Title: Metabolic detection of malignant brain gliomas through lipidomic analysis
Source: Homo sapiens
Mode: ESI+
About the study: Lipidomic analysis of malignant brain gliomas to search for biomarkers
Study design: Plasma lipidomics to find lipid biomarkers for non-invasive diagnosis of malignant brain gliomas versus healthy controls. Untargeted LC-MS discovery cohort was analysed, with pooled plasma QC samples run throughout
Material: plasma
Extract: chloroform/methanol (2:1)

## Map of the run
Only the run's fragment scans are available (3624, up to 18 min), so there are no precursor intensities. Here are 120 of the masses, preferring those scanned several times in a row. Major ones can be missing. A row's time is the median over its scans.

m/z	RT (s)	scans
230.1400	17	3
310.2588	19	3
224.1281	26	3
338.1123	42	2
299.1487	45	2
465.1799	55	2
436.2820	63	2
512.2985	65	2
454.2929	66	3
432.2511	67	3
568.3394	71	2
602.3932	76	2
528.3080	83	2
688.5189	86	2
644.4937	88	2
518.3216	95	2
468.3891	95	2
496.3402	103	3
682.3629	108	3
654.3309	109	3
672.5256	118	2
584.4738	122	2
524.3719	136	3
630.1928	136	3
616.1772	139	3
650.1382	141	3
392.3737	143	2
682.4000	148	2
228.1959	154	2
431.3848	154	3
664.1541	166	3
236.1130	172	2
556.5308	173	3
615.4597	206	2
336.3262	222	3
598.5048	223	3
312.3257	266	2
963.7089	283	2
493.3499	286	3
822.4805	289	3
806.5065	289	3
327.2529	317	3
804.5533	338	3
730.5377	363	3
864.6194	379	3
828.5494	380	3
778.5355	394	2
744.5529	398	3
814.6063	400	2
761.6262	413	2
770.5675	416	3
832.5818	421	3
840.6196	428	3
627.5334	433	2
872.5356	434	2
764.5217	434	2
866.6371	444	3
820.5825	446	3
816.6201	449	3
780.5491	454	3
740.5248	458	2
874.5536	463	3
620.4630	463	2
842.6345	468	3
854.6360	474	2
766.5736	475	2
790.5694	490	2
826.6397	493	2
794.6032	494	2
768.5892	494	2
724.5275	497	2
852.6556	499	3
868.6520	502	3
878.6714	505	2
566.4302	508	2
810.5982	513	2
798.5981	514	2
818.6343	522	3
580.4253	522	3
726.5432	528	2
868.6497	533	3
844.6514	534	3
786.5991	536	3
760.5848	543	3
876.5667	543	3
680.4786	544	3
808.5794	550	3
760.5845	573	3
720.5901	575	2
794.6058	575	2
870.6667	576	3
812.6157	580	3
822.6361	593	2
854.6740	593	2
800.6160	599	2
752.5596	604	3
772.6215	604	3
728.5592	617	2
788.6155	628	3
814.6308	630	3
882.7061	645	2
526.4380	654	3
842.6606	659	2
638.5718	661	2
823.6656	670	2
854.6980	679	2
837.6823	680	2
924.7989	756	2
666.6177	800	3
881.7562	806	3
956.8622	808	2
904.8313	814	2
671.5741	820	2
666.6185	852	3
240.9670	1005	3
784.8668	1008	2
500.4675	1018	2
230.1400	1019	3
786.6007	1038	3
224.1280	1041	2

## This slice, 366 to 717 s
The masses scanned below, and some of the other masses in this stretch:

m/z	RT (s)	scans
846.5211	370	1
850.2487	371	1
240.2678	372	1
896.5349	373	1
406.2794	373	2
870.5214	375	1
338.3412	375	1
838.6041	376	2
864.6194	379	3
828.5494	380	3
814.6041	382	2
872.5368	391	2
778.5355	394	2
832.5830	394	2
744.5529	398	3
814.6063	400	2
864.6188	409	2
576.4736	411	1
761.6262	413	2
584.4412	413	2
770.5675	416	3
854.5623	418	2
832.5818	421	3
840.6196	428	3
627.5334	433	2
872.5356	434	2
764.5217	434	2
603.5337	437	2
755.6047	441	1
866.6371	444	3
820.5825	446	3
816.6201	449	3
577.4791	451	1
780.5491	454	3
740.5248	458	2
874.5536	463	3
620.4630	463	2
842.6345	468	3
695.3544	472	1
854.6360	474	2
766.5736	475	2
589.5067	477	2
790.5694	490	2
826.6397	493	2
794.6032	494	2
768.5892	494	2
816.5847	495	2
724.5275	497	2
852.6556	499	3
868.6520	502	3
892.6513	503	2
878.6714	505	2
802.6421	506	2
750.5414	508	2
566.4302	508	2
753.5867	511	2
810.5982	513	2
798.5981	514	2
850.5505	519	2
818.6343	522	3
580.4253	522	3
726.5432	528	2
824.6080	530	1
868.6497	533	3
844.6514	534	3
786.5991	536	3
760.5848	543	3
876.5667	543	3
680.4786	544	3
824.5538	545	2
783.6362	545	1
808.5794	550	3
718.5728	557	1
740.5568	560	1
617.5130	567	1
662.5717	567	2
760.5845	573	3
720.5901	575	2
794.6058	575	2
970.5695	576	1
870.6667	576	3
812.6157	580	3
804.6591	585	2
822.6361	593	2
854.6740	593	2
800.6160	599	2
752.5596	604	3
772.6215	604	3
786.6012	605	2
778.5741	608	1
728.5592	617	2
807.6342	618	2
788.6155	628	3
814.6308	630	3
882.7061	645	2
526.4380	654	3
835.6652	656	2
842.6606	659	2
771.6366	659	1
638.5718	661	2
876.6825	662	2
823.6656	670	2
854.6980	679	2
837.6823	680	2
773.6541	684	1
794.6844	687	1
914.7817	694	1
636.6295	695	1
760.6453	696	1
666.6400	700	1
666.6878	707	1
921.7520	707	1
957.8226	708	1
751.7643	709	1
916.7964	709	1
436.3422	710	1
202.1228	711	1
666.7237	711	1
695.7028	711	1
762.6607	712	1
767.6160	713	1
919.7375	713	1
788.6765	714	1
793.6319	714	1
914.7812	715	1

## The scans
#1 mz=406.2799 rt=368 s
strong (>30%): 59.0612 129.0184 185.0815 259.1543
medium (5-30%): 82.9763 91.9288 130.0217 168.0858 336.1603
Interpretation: Tentatively CCCCCCOC(=O)C(O)(CC(=O)OCCCC)CC(=O)OCCCC or a related isomer (C20H36O7, [M+NH4]+). Confidence 0.51. Likely class: Carboxylic acids and derivatives.
Peaks: 129.0184 = C5H5O4+ | 185.0815 = C9H13O4+ | 259.1543 = C13H23O5+ (C7H17NO2 lost)
Candidates for C20H36O7 [M+NH4]+, with the chance of each: CCCCCCOC(=O)C(O)(CC(=O)OCCCC)CC(=O)OCCCC 0.05 | tributyl 2-ethoxypropane-1,2,3-tricarboxylate, CCCCOC(=O)CC(CC(=O)OCCCC)(OCC)C(=O)OCCCC 0.05 | not listed 0.90

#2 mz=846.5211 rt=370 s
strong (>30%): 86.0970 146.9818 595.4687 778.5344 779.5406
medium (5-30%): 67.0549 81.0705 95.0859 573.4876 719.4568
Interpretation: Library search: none. Formula: undetermined. Low-mass fragments fit 95.0859 C7H11+, 86.0970 C5H12N+, 81.0705 C6H9+, 67.0549 C5H7+.

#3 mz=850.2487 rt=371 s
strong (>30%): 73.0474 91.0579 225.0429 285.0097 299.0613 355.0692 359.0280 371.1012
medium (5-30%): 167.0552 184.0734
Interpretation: Likely siloxane background ion. Confidence 0.95.

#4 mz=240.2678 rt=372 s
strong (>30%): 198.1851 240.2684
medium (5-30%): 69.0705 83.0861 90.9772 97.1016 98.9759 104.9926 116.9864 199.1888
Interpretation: Composition C16H34N+; not identified further. This scan alone may not settle the call.

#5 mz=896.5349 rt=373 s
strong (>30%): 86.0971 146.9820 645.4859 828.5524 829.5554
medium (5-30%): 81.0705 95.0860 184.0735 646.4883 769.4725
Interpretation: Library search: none. Formula: undetermined. Low-mass fragments fit 95.0860 C7H11+, 86.0971 C5H12N+, 81.0705 C6H9+.

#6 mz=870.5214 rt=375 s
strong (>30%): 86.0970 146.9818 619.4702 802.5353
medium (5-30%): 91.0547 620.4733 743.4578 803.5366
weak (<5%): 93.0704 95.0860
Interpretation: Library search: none. Formula: undetermined. Low-mass fragments fit 91.0547 C7H7+, 86.0970 C5H12N+.

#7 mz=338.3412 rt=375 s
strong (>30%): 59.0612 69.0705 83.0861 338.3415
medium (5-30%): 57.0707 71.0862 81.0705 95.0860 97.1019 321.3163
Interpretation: Ion C22H44NO+, likely [M+H]+ of C22H43NO; structure open. Confidence 0.79.
Peaks: 57.0707 = C4H9+ | 69.0705 = C5H9+ | 71.0862 = C5H11+ | 81.0705 = C6H9+ | 83.0861 = C6H11+ | 95.0860 = C7H11+ | 97.1019 = C7H13+ | 321.3163 = C22H41O+ (NH3 lost) | 338.3415 = C22H44NO+ precursor

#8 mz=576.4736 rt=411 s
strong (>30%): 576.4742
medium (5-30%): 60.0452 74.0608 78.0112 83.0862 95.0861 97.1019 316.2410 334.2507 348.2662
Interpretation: Best formula C32H66NO5P as [M+H]+; not identified further.
Peaks: 60.0452 = C2H6NO+ | 74.0608 = C3H8NO+ | 83.0862 = C6H11+ | 95.0861 = C7H11+ | 97.1019 = C7H13+ | 334.2507 = C17H37NO3P+ | 348.2662 = C18H39NO3P+ | 576.4742 = C32H67NO5P+ precursor

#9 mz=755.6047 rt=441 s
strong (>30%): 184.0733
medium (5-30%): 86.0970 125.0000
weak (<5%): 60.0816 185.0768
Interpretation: [M+H]+ of SM 38:3;O2, C43H83N2O6P. Confidence 0.97.
Peaks: 86.0970 = C5H12N+ | 125.0000 = C2H6O4P+ | 184.0733 = C5H15NO4P+

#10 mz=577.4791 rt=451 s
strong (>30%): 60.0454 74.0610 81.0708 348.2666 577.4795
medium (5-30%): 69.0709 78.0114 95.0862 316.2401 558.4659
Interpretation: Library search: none. Tentative formulas, best first: C31H65N2O7+ 0.16. Low-mass fragments fit 95.0862 C7H11+, 81.0708 C6H9+, 74.0610 C3H8NO+, 69.0709 C5H9+, 60.0454 C2H6NO+.

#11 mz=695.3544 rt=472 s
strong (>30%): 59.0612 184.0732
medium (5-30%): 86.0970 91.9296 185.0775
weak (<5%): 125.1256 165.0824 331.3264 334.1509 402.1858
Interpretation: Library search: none. Formula: undetermined. Low-mass fragments fit 86.0970 C5H12N+, 59.0612 C2H7N2+.

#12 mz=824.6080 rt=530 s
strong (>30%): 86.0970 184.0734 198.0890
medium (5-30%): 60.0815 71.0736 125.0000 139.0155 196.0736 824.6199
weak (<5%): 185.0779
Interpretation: Best ion formula, uncertain: C47H85NO8P+. What was isolated is the M+2 isotope of that ion. Confidence 0.52.

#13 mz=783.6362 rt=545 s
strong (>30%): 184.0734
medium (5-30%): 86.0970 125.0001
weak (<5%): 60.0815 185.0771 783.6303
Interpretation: SM 40:3;O2, C45H87N2O6P, [M+H]+; sphingomyelin by its class-specific fragments.
Peaks: 86.0970 = C5H12N+ | 125.0001 = C2H6O4P+ | 184.0734 = C5H15NO4P+

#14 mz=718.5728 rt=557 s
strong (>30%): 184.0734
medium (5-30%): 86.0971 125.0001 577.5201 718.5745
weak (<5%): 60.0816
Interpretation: Lipid: PC O-32:1 (C40H80NO7P, [M+H]+). Sum composition; the individual chains are not resolved.
Peaks: 86.0971 = C5H12N+ | 125.0001 = C2H6O4P+ | 184.0734 = C5H15NO4P+ | 577.5201 = C37H69O4+ | 718.5745 = C40H81NO7P+ precursor

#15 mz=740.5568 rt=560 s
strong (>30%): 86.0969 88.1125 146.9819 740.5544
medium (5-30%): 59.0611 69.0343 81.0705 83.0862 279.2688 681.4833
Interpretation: Comes out with scan 14, and together they fit one molecule, C40H80NO7P, as [M+H]+ there and [M+Na]+ here. That would make the ion C40H80NNaO7P+.
Peaks: 69.0343 = C4H5O+ | 81.0705 = C6H9+ | 83.0862 = C6H11+ | 86.0969 = C5H12N+ | 88.1125 = C5H14N+ | 146.9819 = C2H5NaO4P+ | 681.4833 = C37H71NaO7P+ (C3H9N lost) | 740.5544 = C40H80NNaO7P+ precursor

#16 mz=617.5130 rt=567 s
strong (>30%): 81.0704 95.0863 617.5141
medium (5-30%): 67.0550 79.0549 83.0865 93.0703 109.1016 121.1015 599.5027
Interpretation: Level 3: related to DG 36:2, with -H4 (-4.0313 Da). That gives C39H68O5 ([M+H]+). The scaffold is a hypothesis.
Peaks: 67.0550 = C5H7+ | 79.0549 = C6H7+ | 81.0704 = C6H9+ | 83.0865 = C6H11+ | 93.0703 = C7H9+ | 95.0863 = C7H11+ | 109.1016 = C8H13+ | 121.1015 = C9H13+ | 617.5141 = C39H69O5+ precursor

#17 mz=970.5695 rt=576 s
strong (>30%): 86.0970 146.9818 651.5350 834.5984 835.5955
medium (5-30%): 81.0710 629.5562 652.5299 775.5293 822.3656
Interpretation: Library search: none. Formula: undetermined. Low-mass fragments fit 86.0970 C5H12N+, 81.0710 C6H9+.

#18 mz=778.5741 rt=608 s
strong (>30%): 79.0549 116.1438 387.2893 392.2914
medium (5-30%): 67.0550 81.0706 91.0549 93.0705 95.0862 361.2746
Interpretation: Composition C45H81NO7P+; not identified further. Confidence 1.00. Likely class: Glycerophospholipids.
Peaks: 67.0550 = C5H7+ | 79.0549 = C6H7+ | 81.0706 = C6H9+ | 91.0549 = C7H7+ | 93.0705 = C7H9+ | 95.0862 = C7H11+ | 116.1438 = C7H18N+ | 361.2746 = C23H37O3+ | 387.2893 = C25H39O3+ | 392.2914 = C24H40O4+•

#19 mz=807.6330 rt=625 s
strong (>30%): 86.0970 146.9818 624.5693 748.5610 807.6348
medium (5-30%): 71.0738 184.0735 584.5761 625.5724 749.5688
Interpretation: Composition C45H89N2NaO6P+; not identified further. Confidence 0.99. Likely class: Sphingolipids.
Peaks: 86.0970 = C5H12N+ | 146.9818 = C2H5NaO4P+ | 748.5610 = C42H80NNaO6P+ (C3H9N lost) | 807.6348 = C45H89N2NaO6P+ precursor

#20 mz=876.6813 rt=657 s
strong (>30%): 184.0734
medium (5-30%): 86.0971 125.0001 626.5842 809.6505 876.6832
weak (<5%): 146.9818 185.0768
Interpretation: [M+H]+ of PC O-44:6, C52H94NO7P. Confidence 0.97.
Peaks: 86.0971 = C5H12N+ | 125.0001 = C2H6O4P+ | 184.0734 = C5H15NO4P+ | 809.6505 = C51H88NO4P+• | 876.6832 = C52H95NO7P+ precursor

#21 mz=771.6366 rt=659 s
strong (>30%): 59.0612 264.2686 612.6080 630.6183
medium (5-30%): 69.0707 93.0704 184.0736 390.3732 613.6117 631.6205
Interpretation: Composition C44H88N2O6P+; not identified further. Confidence 0.98. Likely class: Organic phosphoric acids and derivatives.
Peaks: 59.0612 = C2H7N2+ | 69.0707 = C5H9+ | 93.0704 = C7H9+ | 184.0736 = C5H15NO4P+ | 264.2686 = C18H34N+ | 390.3732 = C26H48NO+ | 630.6183 = C42H80NO2+ (C2H8NO4P lost)

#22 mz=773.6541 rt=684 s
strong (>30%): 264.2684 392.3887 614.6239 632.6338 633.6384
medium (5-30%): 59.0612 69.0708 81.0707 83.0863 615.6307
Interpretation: Composition C44H90N2O6P+; not identified further. Confidence 0.99. Likely class: Organic phosphoric acids and derivatives.
Peaks: 59.0612 = C2H7N2+ | 69.0708 = C5H9+ | 81.0707 = C6H9+ | 83.0863 = C6H11+ | 264.2684 = C18H34N+ | 392.3887 = C26H50NO+ | 614.6239 = C42H80NO+ | 632.6338 = C42H82NO2+ (C2H8NO4P lost)

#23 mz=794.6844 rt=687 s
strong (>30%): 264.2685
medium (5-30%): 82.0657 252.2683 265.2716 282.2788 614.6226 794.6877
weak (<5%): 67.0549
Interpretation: Ion C48H92NO7+, likely [M+H-H2O]+ of C48H93NO8; structure open. Confidence 0.93. Likely class: Sphingolipids.
Peaks: 82.0657 = C5H8N+ | 252.2683 = C17H34N+ | 264.2685 = C18H34N+ | 282.2788 = C18H36NO+ | 614.6226 = C42H80NO+ (C6H12O6 lost) | 794.6877 = C48H92NO7+ precursor

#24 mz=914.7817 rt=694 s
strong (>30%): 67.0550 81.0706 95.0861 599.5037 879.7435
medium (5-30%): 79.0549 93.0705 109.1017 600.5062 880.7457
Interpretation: Composition C57H104NO7+; not identified further. Confidence 0.96. Likely class: Glycerolipids.
Peaks: 67.0550 = C5H7+ | 79.0549 = C6H7+ | 81.0706 = C6H9+ | 93.0705 = C7H9+ | 95.0861 = C7H11+ | 109.1017 = C8H13+ | 599.5037 = C39H67O4+ | 879.7435 = C57H99O6+ (H2O + NH3 lost)

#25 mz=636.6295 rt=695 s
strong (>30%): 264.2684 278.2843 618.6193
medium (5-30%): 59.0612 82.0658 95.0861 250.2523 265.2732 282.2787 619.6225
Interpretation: Cer 41:1;O2, C41H81NO3, [M+H]+; ceramide by its class-specific fragments. Only the total of carbons and double bonds is known.
Peaks: 82.0658 = C5H8N+ | 95.0861 = C7H11+ | 264.2684 = C18H34N+ | 278.2843 = C19H36N+ | 282.2787 = C18H36NO+ | 618.6193 = C41H80NO2+ (H2O lost)

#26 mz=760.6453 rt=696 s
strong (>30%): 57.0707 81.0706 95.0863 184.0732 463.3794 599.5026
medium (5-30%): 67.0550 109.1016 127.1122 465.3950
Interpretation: Precursor ion composition C47H86NO6+; no structure assigned.
Peaks: 57.0707 = C4H9+ | 67.0550 = C5H7+ | 81.0706 = C6H9+ | 95.0863 = C7H11+ | 109.1016 = C8H13+ | 127.1122 = C8H15O+ | 463.3794 = C29H51O4+ | 465.3950 = C29H53O4+ | 599.5026 = C39H67O4+ (C8H19NO2 lost)

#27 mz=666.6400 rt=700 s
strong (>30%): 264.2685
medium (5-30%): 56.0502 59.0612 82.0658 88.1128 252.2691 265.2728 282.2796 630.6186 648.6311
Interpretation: [M+H]+ of C42H83NO4. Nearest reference: Cer 42:1;O3; the fit is partial. Only the total of carbons and double bonds is known. Compound class: ceramide.
Peaks: 252.2691 = C17H34N+ | 264.2685 = C18H34N+ | 282.2796 = C18H36NO+ | 630.6186 = C42H80NO2+ (2 H2O lost) | 648.6311 = C42H82NO3+ (H2O lost)

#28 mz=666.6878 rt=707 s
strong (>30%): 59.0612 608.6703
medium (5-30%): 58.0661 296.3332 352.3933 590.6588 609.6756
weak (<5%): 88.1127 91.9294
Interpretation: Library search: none. Formula: undetermined. Low-mass fragments fit 59.0612 C2H7N2+, 58.0661 C3H8N+.

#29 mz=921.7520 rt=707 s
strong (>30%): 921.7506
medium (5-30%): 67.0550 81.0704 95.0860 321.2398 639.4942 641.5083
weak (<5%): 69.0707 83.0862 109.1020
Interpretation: Composition C57H102NaO7+; not identified further. Confidence 0.93. Likely class: Glycerolipids.
Peaks: 67.0550 = C5H7+ | 69.0707 = C5H9+ | 81.0704 = C6H9+ | 83.0862 = C6H11+ | 95.0860 = C7H11+ | 109.1020 = C8H13+ | 321.2398 = C18H34NaO3+ | 921.7506 = C57H102NaO7+ precursor

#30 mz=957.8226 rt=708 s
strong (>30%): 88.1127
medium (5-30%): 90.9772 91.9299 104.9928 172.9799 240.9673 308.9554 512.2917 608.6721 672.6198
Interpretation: Best ion formula, uncertain: C59H109N2O7+. Another ion of the same compound would help confirm this. Confidence 0.87.
Peaks: 88.1127 = C5H14N+ | 608.6721 = C41H86NO+

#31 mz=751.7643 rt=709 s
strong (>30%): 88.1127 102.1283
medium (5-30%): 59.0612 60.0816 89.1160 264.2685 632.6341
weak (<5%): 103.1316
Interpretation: Ion C48H99N2O3+, likely [M+NH4]+ of C48H95NO3; structure open. This scan alone may not settle the call. Confidence 0.71.
Peaks: 59.0612 = C2H7N2+ | 60.0816 = C3H10N+ | 88.1127 = C5H14N+ | 102.1283 = C6H16N+ | 264.2685 = C18H34N+

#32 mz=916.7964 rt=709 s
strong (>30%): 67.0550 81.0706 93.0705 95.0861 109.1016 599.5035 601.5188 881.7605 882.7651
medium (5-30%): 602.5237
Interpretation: Best ion formula, uncertain: C57H106NO7+.
Peaks: 67.0550 = C5H7+ | 81.0706 = C6H9+ | 93.0705 = C7H9+ | 95.0861 = C7H11+ | 109.1016 = C8H13+ | 599.5035 = C39H67O4+ | 601.5188 = C39H69O4+ | 881.7605 = C57H101O6+ (H2O + NH3 lost)

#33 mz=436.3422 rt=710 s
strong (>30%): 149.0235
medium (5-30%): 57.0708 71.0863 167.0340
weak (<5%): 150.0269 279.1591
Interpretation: Ion C26H46NO4+, likely [M+NH4]+ of C26H42O4; structure open. Confidence 0.93. Likely class: Benzene and substituted derivatives.
Peaks: 57.0708 = C4H9+ | 71.0863 = C5H11+ | 149.0235 = C8H5O3+ | 167.0340 = C8H7O4+ | 279.1591 = C16H23O4+ (C10H23N lost)
Candidates for C26H42O4 [M+NH4]+, with the chance of each: Dinonyl phthalate, CCCCCCCCCOC(=O)c1ccccc1C(=O)OCCCCCCCCC 0.11 | Octyl decyl phthalate, CCCCCCCCCCOC(=O)c1ccccc1C(=O)OCCCCCCCC 0.05 | 1-O-heptyl 2-O-undecyl benzene-1,2-dicarboxylate, CCCCCCCCCCCOC(=O)c1ccccc1C(=O)OCCCCCCC 0.04 | bis(2-ethylheptyl) benzene-1,2-dicarboxylate, CCCCCC(CC)COC(=O)c1ccccc1C(=O)OCC(CC)CCCCC 0.03 | not listed 0.77

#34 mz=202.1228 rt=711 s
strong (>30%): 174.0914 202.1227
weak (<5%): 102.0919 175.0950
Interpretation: [M+H]+ of C13H15NO; best candidate, uncertain: 6-ethoxy-2,4-dimethylquinoline, CCOc1ccc2nc(C)cc(C)c2c1. Confidence 0.66.
Peaks: 102.0919 = C5H12NO+ (C8H4 lost) | 174.0914 = C11H12NO+ (C2H4 lost) | 202.1227 = C13H16NO+ precursor
Candidates for C13H15NO [M+H]+, with the chance of each: 6-ethoxy-2,4-dimethylquinoline, CCOc1ccc2nc(C)cc(C)c2c1 0.66 | not listed 0.34

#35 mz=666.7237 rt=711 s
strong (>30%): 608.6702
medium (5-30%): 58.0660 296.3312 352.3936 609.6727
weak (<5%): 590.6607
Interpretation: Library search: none. Tentative formulas, best first: C43H92N3O+ 0.18. Low-mass fragments fit 58.0660 C3H8N+.

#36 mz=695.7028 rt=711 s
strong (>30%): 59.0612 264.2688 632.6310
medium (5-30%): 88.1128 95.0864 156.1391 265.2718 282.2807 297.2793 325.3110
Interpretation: Ion C44H91N2O3+, likely [M+NH4]+ of C44H87NO3; structure open. Confidence 0.71.
Peaks: 59.0612 = C2H7N2+ | 88.1128 = C5H14N+ | 95.0864 = C7H11+ | 156.1391 = C9H18NO+ | 264.2688 = C18H34N+ | 282.2807 = C18H36NO+ | 297.2793 = C19H37O2+ | 325.3110 = C21H41O2+

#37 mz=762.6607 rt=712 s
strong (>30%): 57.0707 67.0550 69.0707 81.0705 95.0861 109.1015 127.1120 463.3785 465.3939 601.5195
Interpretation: Composition C47H88NO6+; not identified further. Confidence 0.98. Likely class: Glycerolipids.
Peaks: 57.0707 = C4H9+ | 67.0550 = C5H7+ | 69.0707 = C5H9+ | 81.0705 = C6H9+ | 95.0861 = C7H11+ | 109.1015 = C8H13+ | 127.1120 = C8H15O+ | 463.3785 = C29H51O4+ | 465.3939 = C29H53O4+ | 601.5195 = C39H69O4+ (C8H19NO2 lost)

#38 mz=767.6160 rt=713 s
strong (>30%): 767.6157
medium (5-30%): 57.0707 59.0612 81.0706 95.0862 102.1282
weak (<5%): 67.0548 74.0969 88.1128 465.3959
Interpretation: Composition C47H84NaO6+; not identified further. Confidence 0.92. Likely class: Glycerolipids. This scan alone may not settle the call.
Peaks: 57.0707 = C4H9+ | 67.0548 = C5H7+ | 81.0706 = C6H9+ | 95.0862 = C7H11+ | 767.6157 = C47H84NaO6+ precursor

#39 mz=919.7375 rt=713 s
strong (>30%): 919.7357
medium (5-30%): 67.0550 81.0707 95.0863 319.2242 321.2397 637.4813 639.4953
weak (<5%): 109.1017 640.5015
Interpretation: Best ion formula, uncertain: C57H100NaO7+.
Peaks: 67.0550 = C5H7+ | 81.0707 = C6H9+ | 95.0863 = C7H11+ | 109.1017 = C8H13+ | 319.2242 = C18H32NaO3+ | 321.2397 = C18H34NaO3+ | 637.4813 = C39H66NaO5+ | 639.4953 = C39H68NaO5+ | 919.7357 = C57H100NaO7+ precursor

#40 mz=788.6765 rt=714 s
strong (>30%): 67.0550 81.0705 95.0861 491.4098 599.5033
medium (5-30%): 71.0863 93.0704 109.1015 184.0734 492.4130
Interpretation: [M+NH4]+ of TG 46:4, C49H86O6 (rule-based lipid annotation).
Peaks: 67.0550 = C5H7+ | 71.0863 = C5H11+ | 81.0705 = C6H9+ | 93.0704 = C7H9+ | 95.0861 = C7H11+ | 109.1015 = C8H13+ | 491.4098 = C31H55O4+ | 599.5033 = C39H67O4+ (C10H23NO2 lost)

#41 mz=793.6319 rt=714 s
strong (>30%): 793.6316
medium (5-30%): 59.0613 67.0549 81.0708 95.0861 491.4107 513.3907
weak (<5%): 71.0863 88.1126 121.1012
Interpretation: Comes out with scan 40, and together they fit one molecule, C49H86O6, as [M+NH4]+ there and [M+Na]+ here. The ion is then C49H86NaO6+.
Peaks: 67.0549 = C5H7+ | 71.0863 = C5H11+ | 81.0708 = C6H9+ | 95.0861 = C7H11+ | 121.1012 = C9H13+ | 513.3907 = C31H54NaO4+ | 793.6316 = C49H86NaO6+ precursor

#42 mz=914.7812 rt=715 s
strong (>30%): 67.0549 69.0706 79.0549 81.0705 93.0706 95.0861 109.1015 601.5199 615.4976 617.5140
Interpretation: Best ion formula, uncertain: C57H104NO7+.
Peaks: 67.0549 = C5H7+ | 69.0706 = C5H9+ | 79.0549 = C6H7+ | 81.0705 = C6H9+ | 93.0706 = C7H9+ | 95.0861 = C7H11+ | 109.1015 = C8H13+ | 601.5199 = C39H69O4+ | 615.4976 = C39H67O5+ | 617.5140 = C39H69O5+

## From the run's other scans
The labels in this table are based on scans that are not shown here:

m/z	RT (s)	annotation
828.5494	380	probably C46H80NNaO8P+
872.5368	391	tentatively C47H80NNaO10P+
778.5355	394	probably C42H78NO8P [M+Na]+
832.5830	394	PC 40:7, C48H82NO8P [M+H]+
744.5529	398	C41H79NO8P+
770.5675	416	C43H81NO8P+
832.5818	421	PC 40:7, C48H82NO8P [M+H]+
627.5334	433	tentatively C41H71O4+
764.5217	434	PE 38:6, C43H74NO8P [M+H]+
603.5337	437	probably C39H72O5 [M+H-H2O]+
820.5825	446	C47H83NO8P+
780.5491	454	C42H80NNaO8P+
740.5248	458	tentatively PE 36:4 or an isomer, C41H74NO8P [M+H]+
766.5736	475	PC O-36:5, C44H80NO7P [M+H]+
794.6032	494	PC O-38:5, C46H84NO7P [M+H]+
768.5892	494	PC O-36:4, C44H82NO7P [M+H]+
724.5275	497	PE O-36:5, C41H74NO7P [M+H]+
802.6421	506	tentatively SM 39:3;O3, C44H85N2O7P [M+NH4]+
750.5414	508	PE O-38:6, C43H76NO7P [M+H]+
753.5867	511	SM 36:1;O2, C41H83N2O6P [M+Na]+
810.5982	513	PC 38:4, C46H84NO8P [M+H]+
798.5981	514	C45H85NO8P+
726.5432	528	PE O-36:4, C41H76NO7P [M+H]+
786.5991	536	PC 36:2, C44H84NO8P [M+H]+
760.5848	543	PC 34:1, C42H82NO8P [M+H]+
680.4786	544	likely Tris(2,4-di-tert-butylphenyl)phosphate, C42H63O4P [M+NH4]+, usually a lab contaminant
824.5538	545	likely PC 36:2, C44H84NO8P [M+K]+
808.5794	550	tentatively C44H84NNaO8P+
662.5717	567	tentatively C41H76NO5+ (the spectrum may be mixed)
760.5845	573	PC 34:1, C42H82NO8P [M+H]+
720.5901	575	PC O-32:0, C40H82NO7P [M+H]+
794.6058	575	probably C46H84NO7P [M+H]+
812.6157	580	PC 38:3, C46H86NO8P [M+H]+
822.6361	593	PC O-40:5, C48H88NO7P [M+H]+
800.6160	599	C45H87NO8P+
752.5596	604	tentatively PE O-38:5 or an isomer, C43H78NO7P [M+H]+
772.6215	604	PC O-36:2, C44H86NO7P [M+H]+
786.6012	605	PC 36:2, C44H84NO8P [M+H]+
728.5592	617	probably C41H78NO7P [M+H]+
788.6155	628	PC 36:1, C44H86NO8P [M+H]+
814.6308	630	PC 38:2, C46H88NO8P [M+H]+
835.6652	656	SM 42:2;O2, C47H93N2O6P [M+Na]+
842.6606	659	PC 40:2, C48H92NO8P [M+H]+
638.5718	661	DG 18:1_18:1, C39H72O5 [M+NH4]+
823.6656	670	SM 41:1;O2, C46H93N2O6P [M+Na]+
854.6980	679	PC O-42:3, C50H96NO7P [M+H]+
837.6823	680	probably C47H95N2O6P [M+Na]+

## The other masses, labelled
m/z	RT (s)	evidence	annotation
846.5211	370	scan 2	no label
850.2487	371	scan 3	probably a siloxane background ion
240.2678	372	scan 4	probably C16H34N+
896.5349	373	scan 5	no label
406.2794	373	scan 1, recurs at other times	tentatively CCCCCCOC(=O)C(O)(CC(=O)OCCCC)CC(=O)OCCCC or an isomer, C20H36O7 [M+NH4]+, usually a lab contaminant (perhaps background, or a peak's tail)
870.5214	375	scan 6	no label
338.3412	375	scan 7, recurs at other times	probably C22H43NO [M+H]+ (perhaps background, or a peak's tail)
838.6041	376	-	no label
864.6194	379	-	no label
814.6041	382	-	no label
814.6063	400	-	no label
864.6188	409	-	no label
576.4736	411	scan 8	probably C32H66NO5P [M+H]+
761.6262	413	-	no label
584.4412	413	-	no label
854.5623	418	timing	probably [M+Na]+ of the molecule that gives 832.5818 (PC 40:7)
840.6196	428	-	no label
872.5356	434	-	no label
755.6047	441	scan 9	SM 38:3;O2, C43H83N2O6P [M+H]+
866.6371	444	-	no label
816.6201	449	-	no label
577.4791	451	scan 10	no label
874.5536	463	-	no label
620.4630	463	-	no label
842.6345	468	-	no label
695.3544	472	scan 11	no label
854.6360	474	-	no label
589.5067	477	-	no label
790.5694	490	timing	probably [M+Na]+ of the molecule that gives 768.5892 (PC O-36:4)
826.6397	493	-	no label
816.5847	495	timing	probably [M+Na]+ of the molecule that gives 794.6032 (PC O-38:5)
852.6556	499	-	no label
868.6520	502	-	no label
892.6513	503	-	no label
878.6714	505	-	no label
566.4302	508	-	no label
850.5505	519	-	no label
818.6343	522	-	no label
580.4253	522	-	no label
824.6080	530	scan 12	perhaps an isotope peak of C47H85NO8P+
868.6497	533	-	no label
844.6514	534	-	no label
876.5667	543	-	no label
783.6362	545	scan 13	SM 40:3;O2, C45H87N2O6P [M+H]+
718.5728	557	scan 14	PC O-32:1, C40H80NO7P [M+H]+
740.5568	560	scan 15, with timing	probably [M+Na]+ of the molecule that gives 718.5728 (PC O-32:1)
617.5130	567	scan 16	probably C39H68O5 [M+H]+
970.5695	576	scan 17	no label
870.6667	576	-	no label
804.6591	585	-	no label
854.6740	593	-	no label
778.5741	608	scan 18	C45H81NO7P+
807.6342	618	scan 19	C45H89N2NaO6P+
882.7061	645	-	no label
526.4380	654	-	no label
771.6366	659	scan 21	C44H88N2O6P+
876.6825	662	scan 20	PC O-44:6, C52H94NO7P [M+H]+
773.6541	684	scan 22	C44H90N2O6P+
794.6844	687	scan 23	probably C48H93NO8 [M+H-H2O]+
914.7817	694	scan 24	C57H104NO7+
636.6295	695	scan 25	Cer 41:1;O2, C41H81NO3 [M+H]+
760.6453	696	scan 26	C47H86NO6+
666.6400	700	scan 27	tentatively Cer 42:1;O3 or an isomer, C42H83NO4 [M+H]+
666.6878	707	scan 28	no label
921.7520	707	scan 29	C57H102NaO7+
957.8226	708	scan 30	tentatively C59H109N2O7+
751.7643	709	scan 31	probably C48H95NO3 [M+NH4]+
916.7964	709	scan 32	tentatively C57H106NO7+
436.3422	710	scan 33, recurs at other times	probably C26H42O4 [M+NH4]+ (perhaps background, or a peak's tail)
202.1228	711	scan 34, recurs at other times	tentatively 6-ethoxy-2,4-dimethylquinoline, C13H15NO [M+H]+ (perhaps background, or a peak's tail)
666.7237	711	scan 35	no label
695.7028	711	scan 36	probably C44H87NO3 [M+NH4]+
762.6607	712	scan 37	C47H88NO6+
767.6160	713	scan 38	probably C47H84NaO6+
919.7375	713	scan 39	tentatively C57H100NaO7+
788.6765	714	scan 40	TG 46:4, C49H86O6 [M+NH4]+
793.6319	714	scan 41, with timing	probably [M+Na]+ of the molecule that gives 788.6765 (TG 46:4)
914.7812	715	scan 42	tentatively C57H104NO7+

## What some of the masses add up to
- At 421 s, 2 masses probably come from one molecule, PC 40:7 (C48H82NO8P): 832.5818 [M+H]+ and 854.5623 [M+Na]+.
- At 494 s, 2 masses probably come from one molecule, PC O-38:5 (C46H84NO7P): 794.6032 [M+H]+ and 816.5847 [M+Na]+.
- At 494 s, 2 masses probably come from one molecule, PC O-36:4 (C44H82NO7P): 768.5892 [M+H]+ and 790.5694 [M+Na]+.
- At 557 s, 2 masses probably come from one molecule, PC O-32:1 (C40H80NO7P): 718.5728 [M+H]+ and 740.5568 [M+Na]+.
- At 714 s, 2 masses probably come from one molecule, TG 46:4 (C49H86O6): 788.6765 [M+NH4]+ and 793.6319 [M+Na]+.